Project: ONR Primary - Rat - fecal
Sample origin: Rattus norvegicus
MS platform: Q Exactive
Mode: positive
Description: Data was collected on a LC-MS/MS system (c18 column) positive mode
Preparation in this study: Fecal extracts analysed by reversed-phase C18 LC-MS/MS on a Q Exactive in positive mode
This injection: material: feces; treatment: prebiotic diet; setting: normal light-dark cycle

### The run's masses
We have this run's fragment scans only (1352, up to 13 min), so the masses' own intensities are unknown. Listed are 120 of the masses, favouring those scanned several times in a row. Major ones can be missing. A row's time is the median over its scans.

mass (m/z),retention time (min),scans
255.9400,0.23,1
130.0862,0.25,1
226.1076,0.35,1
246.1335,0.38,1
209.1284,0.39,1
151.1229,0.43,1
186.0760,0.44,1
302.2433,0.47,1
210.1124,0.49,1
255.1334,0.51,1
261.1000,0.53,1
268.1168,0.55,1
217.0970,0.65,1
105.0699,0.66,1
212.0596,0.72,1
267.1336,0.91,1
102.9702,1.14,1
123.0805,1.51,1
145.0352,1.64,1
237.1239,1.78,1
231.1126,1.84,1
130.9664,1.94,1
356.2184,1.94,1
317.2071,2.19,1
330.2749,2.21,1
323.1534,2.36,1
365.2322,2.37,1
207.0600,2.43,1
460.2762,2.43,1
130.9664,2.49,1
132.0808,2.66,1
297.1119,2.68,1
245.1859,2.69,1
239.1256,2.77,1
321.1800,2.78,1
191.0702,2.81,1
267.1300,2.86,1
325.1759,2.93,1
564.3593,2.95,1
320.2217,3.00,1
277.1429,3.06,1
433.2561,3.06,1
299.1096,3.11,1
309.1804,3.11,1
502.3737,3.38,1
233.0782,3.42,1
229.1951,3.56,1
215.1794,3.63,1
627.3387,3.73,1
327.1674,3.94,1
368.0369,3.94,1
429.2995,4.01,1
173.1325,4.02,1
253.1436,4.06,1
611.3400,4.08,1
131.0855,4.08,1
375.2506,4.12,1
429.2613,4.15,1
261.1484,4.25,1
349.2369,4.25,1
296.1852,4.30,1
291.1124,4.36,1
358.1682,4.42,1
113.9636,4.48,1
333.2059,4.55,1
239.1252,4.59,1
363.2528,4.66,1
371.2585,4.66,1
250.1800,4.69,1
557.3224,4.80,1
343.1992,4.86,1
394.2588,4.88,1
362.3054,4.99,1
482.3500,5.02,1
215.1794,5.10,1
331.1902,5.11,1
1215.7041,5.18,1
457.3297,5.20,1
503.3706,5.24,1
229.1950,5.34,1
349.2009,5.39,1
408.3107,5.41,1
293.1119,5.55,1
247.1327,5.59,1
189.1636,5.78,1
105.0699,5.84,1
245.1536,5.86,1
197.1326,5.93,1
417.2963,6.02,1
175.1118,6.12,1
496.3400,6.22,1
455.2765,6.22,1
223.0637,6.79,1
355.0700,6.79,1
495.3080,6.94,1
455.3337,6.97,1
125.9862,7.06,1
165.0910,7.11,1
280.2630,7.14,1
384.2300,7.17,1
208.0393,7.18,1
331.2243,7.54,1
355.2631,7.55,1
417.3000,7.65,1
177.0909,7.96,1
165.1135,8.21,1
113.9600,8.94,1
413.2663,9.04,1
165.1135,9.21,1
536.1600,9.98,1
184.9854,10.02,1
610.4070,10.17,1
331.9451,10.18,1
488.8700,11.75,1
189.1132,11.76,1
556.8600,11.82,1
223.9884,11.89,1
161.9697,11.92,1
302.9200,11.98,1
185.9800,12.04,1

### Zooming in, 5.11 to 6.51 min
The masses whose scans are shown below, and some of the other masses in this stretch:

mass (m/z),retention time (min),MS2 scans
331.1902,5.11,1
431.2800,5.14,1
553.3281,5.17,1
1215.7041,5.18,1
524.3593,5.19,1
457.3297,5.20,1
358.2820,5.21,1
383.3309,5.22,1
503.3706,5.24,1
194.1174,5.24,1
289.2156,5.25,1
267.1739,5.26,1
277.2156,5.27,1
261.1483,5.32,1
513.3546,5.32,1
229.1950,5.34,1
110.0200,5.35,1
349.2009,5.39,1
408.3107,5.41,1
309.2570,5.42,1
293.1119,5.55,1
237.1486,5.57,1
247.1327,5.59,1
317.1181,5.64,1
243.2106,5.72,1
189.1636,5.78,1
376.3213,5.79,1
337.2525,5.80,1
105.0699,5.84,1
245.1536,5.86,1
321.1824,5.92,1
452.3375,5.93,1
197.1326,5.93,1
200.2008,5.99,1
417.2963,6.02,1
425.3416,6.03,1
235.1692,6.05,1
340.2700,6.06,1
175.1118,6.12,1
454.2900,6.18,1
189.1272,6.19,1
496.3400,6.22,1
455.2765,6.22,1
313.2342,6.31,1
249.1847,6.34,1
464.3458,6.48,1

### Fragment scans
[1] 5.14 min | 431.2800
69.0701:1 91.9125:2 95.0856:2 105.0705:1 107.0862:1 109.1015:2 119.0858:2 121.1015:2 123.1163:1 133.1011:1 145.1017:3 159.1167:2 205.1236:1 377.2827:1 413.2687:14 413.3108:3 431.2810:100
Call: Best ion formula, uncertain: C26H39O5+. Confidence 0.74.
Fragment ions: 431.2810: C26H39O5+ (precursor); 413.2687: C26H37O4+ loss of H2O; 159.1167: C12H15+; 145.1017: C11H13+; 133.1011: C10H13+; 123.1163: C9H15+; 121.1015: C9H13+; 119.0858: C9H11+; 109.1015: C8H13+; 107.0862: C8H11+; 105.0705: C8H9+; 95.0856: C7H11+; 69.0701: C5H9+

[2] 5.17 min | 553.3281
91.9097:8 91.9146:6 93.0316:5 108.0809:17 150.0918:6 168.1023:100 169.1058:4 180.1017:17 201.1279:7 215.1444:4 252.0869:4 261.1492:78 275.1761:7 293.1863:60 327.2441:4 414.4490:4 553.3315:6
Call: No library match. Tentative formulas, best first: C32H45N2O6+ 0.17. Fragments with one fitting formula: 150.0918 C9H12NO+, 108.0809 C7H10N+.

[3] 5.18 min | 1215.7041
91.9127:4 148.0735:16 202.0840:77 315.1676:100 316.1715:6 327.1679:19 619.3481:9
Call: Best ion formula, uncertain: C66H96N8NaO12+. Confidence 0.88. Likely class: Tetrapyrroles and derivatives.
Fragment ions: 148.0735: C7H11NNaO+

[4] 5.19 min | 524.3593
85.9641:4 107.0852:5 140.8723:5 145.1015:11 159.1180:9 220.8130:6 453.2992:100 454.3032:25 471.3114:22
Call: C29H50NO7+; most likely C29H46O7 as [M+NH4]+. No structure assigned. Confidence 0.88. Likely class: Steroids and steroid derivatives.
Fragment ions: 471.3114: C29H43O5+ loss of 2 H2O + NH3; 453.2992: C29H41O4+; 145.1015: C11H13+; 107.0852: C8H11+
Ranked candidates for C29H46O7 [M+NH4]+: CC(CCC(=O)OC1CCCOC1=O)C1CCC2C3C(O)CC4CC(O)CCC4(C)C3CC(O)C12C (in silico), p=0.07; COC(=O)CCC(C)C1CCC2C3C(O)CC4CC(O)C(C(C)=O)C(C(C)=O)C4(C)C3CC(O)C12C, p=0.04; CC(CCC(=O)OC1CCOC(=O)C1)C1CCC2C3C(O)CC4CC(O)CCC4(C)C3CC(O)C12C (in silico), p=0.03; not listed, p=0.86

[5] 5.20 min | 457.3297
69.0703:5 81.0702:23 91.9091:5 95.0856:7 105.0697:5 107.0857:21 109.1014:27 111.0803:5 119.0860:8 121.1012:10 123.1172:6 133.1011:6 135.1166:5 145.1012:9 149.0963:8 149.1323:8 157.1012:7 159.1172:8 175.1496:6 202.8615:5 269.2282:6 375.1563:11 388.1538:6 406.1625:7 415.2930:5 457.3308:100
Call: The ion is C29H45O4+. A better scan would help confirm this. Confidence 0.96.
Fragment ions: 457.3308: C29H45O4+ (precursor); 159.1172: C12H15+; 157.1012: C12H13+; 149.1323: C11H17+; 149.0963: C10H13O+; 145.1012: C11H13+; 135.1166: C10H15+; 133.1011: C10H13+; 123.1172: C9H15+; 121.1012: C9H13+; 119.0860: C9H11+; 111.0803: C7H11O+; 109.1014: C8H13+; 107.0857: C8H11+; 105.0697: C8H9+; 95.0856: C7H11+; 81.0702: C6H9+; 69.0703: C5H9+

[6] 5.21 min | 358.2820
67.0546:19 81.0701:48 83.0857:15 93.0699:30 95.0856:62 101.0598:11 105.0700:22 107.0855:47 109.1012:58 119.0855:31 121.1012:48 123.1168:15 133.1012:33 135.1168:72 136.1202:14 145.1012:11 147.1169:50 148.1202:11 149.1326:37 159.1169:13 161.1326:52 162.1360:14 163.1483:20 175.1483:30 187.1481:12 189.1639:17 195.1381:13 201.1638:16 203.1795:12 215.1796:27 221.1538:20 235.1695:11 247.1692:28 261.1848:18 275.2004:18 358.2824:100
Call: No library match. No confident formula. Fragments with one fitting formula: 163.1483 C12H19+, 161.1326 C12H17+, 149.1326 C11H17+, 147.1169 C11H15+, 145.1012 C11H13+, 135.1168 C10H15+, 133.1012 C10H13+, 123.1168 C9H15+, 121.1012 C9H13+, 119.0855 C9H11+, 109.1012 C8H13+, 107.0855 C8H11+, 105.0700 C8H9+, 101.0598 C5H9O2+, 95.0856 C7H11+, 93.0699 C7H9+, 83.0857 C6H11+, 81.0701 C6H9+, 67.0546 C5H7+.

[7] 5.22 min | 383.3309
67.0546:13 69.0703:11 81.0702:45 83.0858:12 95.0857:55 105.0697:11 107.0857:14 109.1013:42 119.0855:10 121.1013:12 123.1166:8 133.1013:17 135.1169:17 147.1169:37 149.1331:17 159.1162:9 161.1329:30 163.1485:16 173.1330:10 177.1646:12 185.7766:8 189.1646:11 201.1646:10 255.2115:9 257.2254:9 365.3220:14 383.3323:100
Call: The ion is C27H43O+. Confidence 1.00.
Fragment ions: 383.3323: C27H43O+ (precursor); 365.3220: C27H41+ loss of H2O; 255.2115: C19H27+; 201.1646: C15H21+; 189.1646: C14H21+; 177.1646: C13H21+; 173.1330: C13H17+; 163.1485: C12H19+; 161.1329: C12H17+; 159.1162: C12H15+; 149.1331: C11H17+; 147.1169: C11H15+; 135.1169: C10H15+; 133.1013: C10H13+; 123.1166: C9H15+; 121.1013: C9H13+; 119.0855: C9H11+; 109.1013: C8H13+; 107.0857: C8H11+; 105.0697: C8H9+; 95.0857: C7H11+; 83.0858: C6H11+; 81.0702: C6H9+; 69.0703: C5H9+; 67.0546: C5H7+

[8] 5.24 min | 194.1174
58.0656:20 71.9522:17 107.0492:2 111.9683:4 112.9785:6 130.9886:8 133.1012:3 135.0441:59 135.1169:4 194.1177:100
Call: C11H16NO2+; most likely C11H16NO2 as [M]+. No structure assigned. Confidence 0.80.
Fragment ions: 194.1177: C11H16NO2+ (precursor); 135.1169: C10H15+ loss of CHNO2; 135.0441: C8H7O2+ loss of C3H9N; 133.1012: C10H13+ loss of CH3NO2; 58.0656: C3H8N+
Ranked candidates for C11H16NO2 [M]+: (4-carboxyphenyl)methyl-trimethylazanium, C[N+](C)(C)Cc1ccc(C(=O)O)cc1, p=0.48; (3-carboxyphenyl)methyl-trimethylazanium, C[N+](C)(C)Cc1cccc(C(=O)O)c1, p=0.03; not listed, p=0.49

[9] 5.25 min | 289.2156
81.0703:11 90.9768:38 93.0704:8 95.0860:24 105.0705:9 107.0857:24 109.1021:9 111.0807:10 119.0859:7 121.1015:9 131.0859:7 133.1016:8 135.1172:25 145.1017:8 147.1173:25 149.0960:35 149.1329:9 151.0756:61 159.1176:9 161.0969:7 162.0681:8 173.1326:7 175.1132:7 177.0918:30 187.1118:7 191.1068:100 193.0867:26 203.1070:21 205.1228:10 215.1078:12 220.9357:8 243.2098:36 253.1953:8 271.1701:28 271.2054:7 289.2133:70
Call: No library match. No confident formula. Neutral losses: CH2O2 to 243.2098. Fragments with one fitting formula: 173.1326 C13H17+, 159.1176 C12H15+, 149.1329 C11H17+, 149.0960 C10H13O+, 147.1173 C11H15+, 145.1017 C11H13+, 135.1172 C10H15+, 133.1016 C10H13+, 131.0859 C10H11+, 121.1015 C9H13+, 119.0859 C9H11+, 111.0807 C7H11O+, 107.0857 C8H11+, 105.0705 C8H9+, 95.0860 C7H11+, 93.0704 C7H9+, 81.0703 C6H9+.

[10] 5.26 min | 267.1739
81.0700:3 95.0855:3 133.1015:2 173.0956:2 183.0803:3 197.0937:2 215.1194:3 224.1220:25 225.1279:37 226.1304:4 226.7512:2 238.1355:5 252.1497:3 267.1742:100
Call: Best ion formula, uncertain: C19H23O+. A better scan would help confirm this. Confidence 0.80.
Fragment ions: 267.1742: C19H23O+ (precursor); 238.1355: C17H18O+•; 225.1279: C16H17O+ loss of C3H6; 183.0803: C13H11O+ loss of C6H12; 173.0956: C12H13O+ loss of C7H10; 133.1015: C10H13+; 95.0855: C7H11+; 81.0700: C6H9+
Ranked candidates for C19H22O [M+H]+: 4-benzylidene-2,6-di(propan-2-yl)cyclohexa-2,5-dien-1-one, CC(C)C1=CC(=Cc2ccccc2)C=C(C(C)C)C1=O, p=0.07; CCCc1cccc2c1CC(=O)CC21CC2=CCC1C2, p=0.05; CC(C)c1ccc2c(c1)C1(CC(=O)C2)CC2=CCC1C2, p=0.04; CCCc1ccc2c(c1)C1(CC(=O)C2)CC2=CCC1C2, p=0.03; CC(C)c1ccc2c(c1)CC(=O)CC21CC2=CCC1C2, p=0.03; not listed, p=0.78

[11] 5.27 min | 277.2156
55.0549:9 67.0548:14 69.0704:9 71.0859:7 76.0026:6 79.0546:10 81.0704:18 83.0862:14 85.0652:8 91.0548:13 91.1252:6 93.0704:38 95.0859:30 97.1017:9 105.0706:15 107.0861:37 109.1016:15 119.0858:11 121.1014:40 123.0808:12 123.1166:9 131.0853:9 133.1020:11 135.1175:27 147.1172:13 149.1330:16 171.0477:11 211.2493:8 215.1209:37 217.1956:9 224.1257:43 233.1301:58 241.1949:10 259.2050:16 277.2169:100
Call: The ion is C18H29O2+. Confidence 1.00. Likely class: Fatty Acyls.
Fragment ions: 277.2169: C18H29O2+ (precursor); 259.2050: C18H27O+ loss of H2O; 241.1949: C18H25+ loss of 2 H2O; 217.1956: C16H25+ loss of C2H4O2; 149.1330: C11H17+; 147.1172: C11H15+; 135.1175: C10H15+; 133.1020: C10H13+; 131.0853: C10H11+; 123.1166: C9H15+; 123.0808: C8H11O+; 121.1014: C9H13+; 119.0858: C9H11+; 109.1016: C8H13+; 107.0861: C8H11+; 105.0706: C8H9+; 97.1017: C7H13+; 95.0859: C7H11+; 93.0704: C7H9+; 91.0548: C7H7+; 85.0652: C5H9O+; 83.0862: C6H11+; 81.0704: C6H9+; 79.0546: C6H7+; 71.0859: C5H11+; 69.0704: C5H9+; 67.0548: C5H7+; 55.0549: C4H7+

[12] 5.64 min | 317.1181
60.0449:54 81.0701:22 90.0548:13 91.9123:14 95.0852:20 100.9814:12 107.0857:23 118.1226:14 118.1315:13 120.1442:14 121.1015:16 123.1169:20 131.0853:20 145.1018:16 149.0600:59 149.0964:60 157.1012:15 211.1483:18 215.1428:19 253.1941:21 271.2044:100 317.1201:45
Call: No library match. No confident formula. Fragments with one fitting formula: 149.0964 C10H13O+, 145.1018 C11H13+, 131.0853 C10H11+, 123.1169 C9H15+, 121.1015 C9H13+, 118.1226 C6H16NO+, 107.0857 C8H11+, 95.0852 C7H11+, 90.0548 C3H8NO2+, 81.0701 C6H9+, 60.0449 C2H6NO+.

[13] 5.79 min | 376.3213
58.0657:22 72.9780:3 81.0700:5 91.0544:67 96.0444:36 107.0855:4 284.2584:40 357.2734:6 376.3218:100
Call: C24H42NO2+; most likely C24H42NO2 as [M]+. No structure assigned. Confidence 0.95.
Fragment ions: 376.3218: C24H42NO2+ (precursor); 284.2584: C17H34NO2+ loss of C7H8; 107.0855: C8H11+; 96.0444: C5H6NO+; 91.0544: C7H7+; 81.0700: C6H9+; 58.0657: C3H8N+
Ranked candidates for C24H42NO2 [M]+: C[N+](C)(CCCCCCCCCCCCCCC(=O)O)Cc1ccccc1 (in silico), p=0.18; not listed, p=0.82

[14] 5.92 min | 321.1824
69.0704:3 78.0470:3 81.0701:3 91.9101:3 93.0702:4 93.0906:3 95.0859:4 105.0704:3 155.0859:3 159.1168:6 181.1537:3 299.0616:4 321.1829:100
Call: The ion is C20H26NaO2+. Another ion of the same compound would help confirm this. Confidence 0.96.
Fragment ions: 321.1829: C20H26NaO2+ (precursor); 159.1168: C12H15+; 155.0859: C12H11+; 105.0704: C8H9+; 95.0859: C7H11+; 93.0702: C7H9+; 81.0701: C6H9+; 78.0470: C6H6+•; 69.0704: C5H9+

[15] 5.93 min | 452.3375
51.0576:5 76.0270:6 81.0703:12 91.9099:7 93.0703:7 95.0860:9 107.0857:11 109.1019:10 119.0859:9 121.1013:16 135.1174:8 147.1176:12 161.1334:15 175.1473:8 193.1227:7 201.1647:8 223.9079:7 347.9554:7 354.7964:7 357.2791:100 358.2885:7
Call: [M+NH4]+ of C26H42O5; a weak lead is CC(=O)OC1CC2CC(O)CCC2(C)C2CCC3(C)C(C(C)CCC(=O)O)CCC3C12 or something close to it. Confidence 0.51. Likely class: Steroids and steroid derivatives.
Fragment ions: 357.2791: C24H37O2+; 201.1647: C15H21+; 193.1227: C12H17O2+; 175.1473: C13H19+; 161.1334: C12H17+; 147.1176: C11H15+; 135.1174: C10H15+; 121.1013: C9H13+; 119.0859: C9H11+; 109.1019: C8H13+; 107.0857: C8H11+; 95.0860: C7H11+; 93.0703: C7H9+; 81.0703: C6H9+
Ranked candidates for C26H42O5 [M+NH4]+: CC(=O)OC1CC2CC(O)CCC2(C)C2CCC3(C)C(C(C)CCC(=O)O)CCC3C12, p=0.09; CC(=O)OC1CCC2(C)C3CCC4(C)C(C(C)CCC(=O)O)CCC4C3CCC2(O)C1, p=0.05; CC(=O)OC1CCC2(C)C(C1)CC(O)C1C2CCC2(C)C(C(C)CCC(=O)O)CCC12, p=0.04; CC(=O)OC1CCC2(C)C(C1)C(O)CC1C3CCC(C(C)CCC(=O)O)C3(C)CCC12 (in silico), p=0.03; not listed, p=0.79

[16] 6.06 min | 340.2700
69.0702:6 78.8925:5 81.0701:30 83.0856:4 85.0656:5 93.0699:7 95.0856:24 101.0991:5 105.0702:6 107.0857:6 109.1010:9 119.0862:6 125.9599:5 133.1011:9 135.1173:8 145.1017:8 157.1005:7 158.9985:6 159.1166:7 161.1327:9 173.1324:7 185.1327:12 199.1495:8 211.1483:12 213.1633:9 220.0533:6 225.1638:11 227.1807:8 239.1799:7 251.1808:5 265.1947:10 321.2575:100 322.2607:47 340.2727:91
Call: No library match. No confident formula. Fragments with one fitting formula: 135.1173 C10H15+, 133.1011 C10H13+, 119.0862 C9H11+, 109.1010 C8H13+, 107.0857 C8H11+, 105.0702 C8H9+, 95.0856 C7H11+, 93.0699 C7H9+, 81.0701 C6H9+, 69.0702 C5H9+.

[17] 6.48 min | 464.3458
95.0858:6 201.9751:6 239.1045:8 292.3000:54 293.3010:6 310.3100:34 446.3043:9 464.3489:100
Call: Best ion formula, uncertain: C28H47O5+. The selected precursor is its M+1 isotope peak.

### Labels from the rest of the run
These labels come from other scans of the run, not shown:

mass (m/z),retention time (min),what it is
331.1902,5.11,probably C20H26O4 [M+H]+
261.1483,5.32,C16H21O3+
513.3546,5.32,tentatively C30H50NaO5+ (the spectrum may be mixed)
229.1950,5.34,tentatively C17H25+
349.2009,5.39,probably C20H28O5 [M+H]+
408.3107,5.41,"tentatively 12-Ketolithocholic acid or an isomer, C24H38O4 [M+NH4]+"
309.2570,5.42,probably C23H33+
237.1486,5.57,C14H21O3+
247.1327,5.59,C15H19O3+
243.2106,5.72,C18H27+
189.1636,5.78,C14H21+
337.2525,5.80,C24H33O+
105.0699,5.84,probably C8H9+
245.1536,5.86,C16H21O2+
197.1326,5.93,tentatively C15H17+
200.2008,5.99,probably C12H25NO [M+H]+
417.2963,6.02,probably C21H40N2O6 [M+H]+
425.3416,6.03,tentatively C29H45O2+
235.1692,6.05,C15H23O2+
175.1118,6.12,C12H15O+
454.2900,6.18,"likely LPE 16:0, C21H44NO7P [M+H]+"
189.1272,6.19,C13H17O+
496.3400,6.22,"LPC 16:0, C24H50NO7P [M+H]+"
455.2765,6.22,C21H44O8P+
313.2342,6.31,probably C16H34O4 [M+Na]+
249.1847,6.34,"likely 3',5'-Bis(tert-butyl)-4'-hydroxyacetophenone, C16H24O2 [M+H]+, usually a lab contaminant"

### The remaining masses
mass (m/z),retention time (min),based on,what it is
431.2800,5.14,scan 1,tentatively C26H39O5+
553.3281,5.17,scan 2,unknown
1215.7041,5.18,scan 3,tentatively C66H96N8NaO12+
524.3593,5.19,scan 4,probably C29H46O7 [M+NH4]+
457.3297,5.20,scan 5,probably C29H45O4+
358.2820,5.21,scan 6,unknown
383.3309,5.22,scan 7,C27H43O+
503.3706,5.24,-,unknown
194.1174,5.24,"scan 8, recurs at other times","probably C11H16NO2 [M]+ (perhaps background, or a peak's tail)"
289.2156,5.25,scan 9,unknown
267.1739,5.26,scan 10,tentatively C19H23O+
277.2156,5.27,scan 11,C18H29O2+
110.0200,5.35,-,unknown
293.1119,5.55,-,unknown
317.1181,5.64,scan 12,unknown
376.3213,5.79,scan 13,probably C24H42NO2 [M]+
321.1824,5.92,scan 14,probably C20H26NaO2+
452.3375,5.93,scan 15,"tentatively CC(=O)OC1CC2CC(O)CCC2(C)C2CCC3(C)C(C(C)CCC(=O)O)CCC3C12 or an isomer, C26H42O5 [M+NH4]+"
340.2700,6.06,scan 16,unknown
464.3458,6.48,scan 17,perhaps an isotope peak of C28H47O5+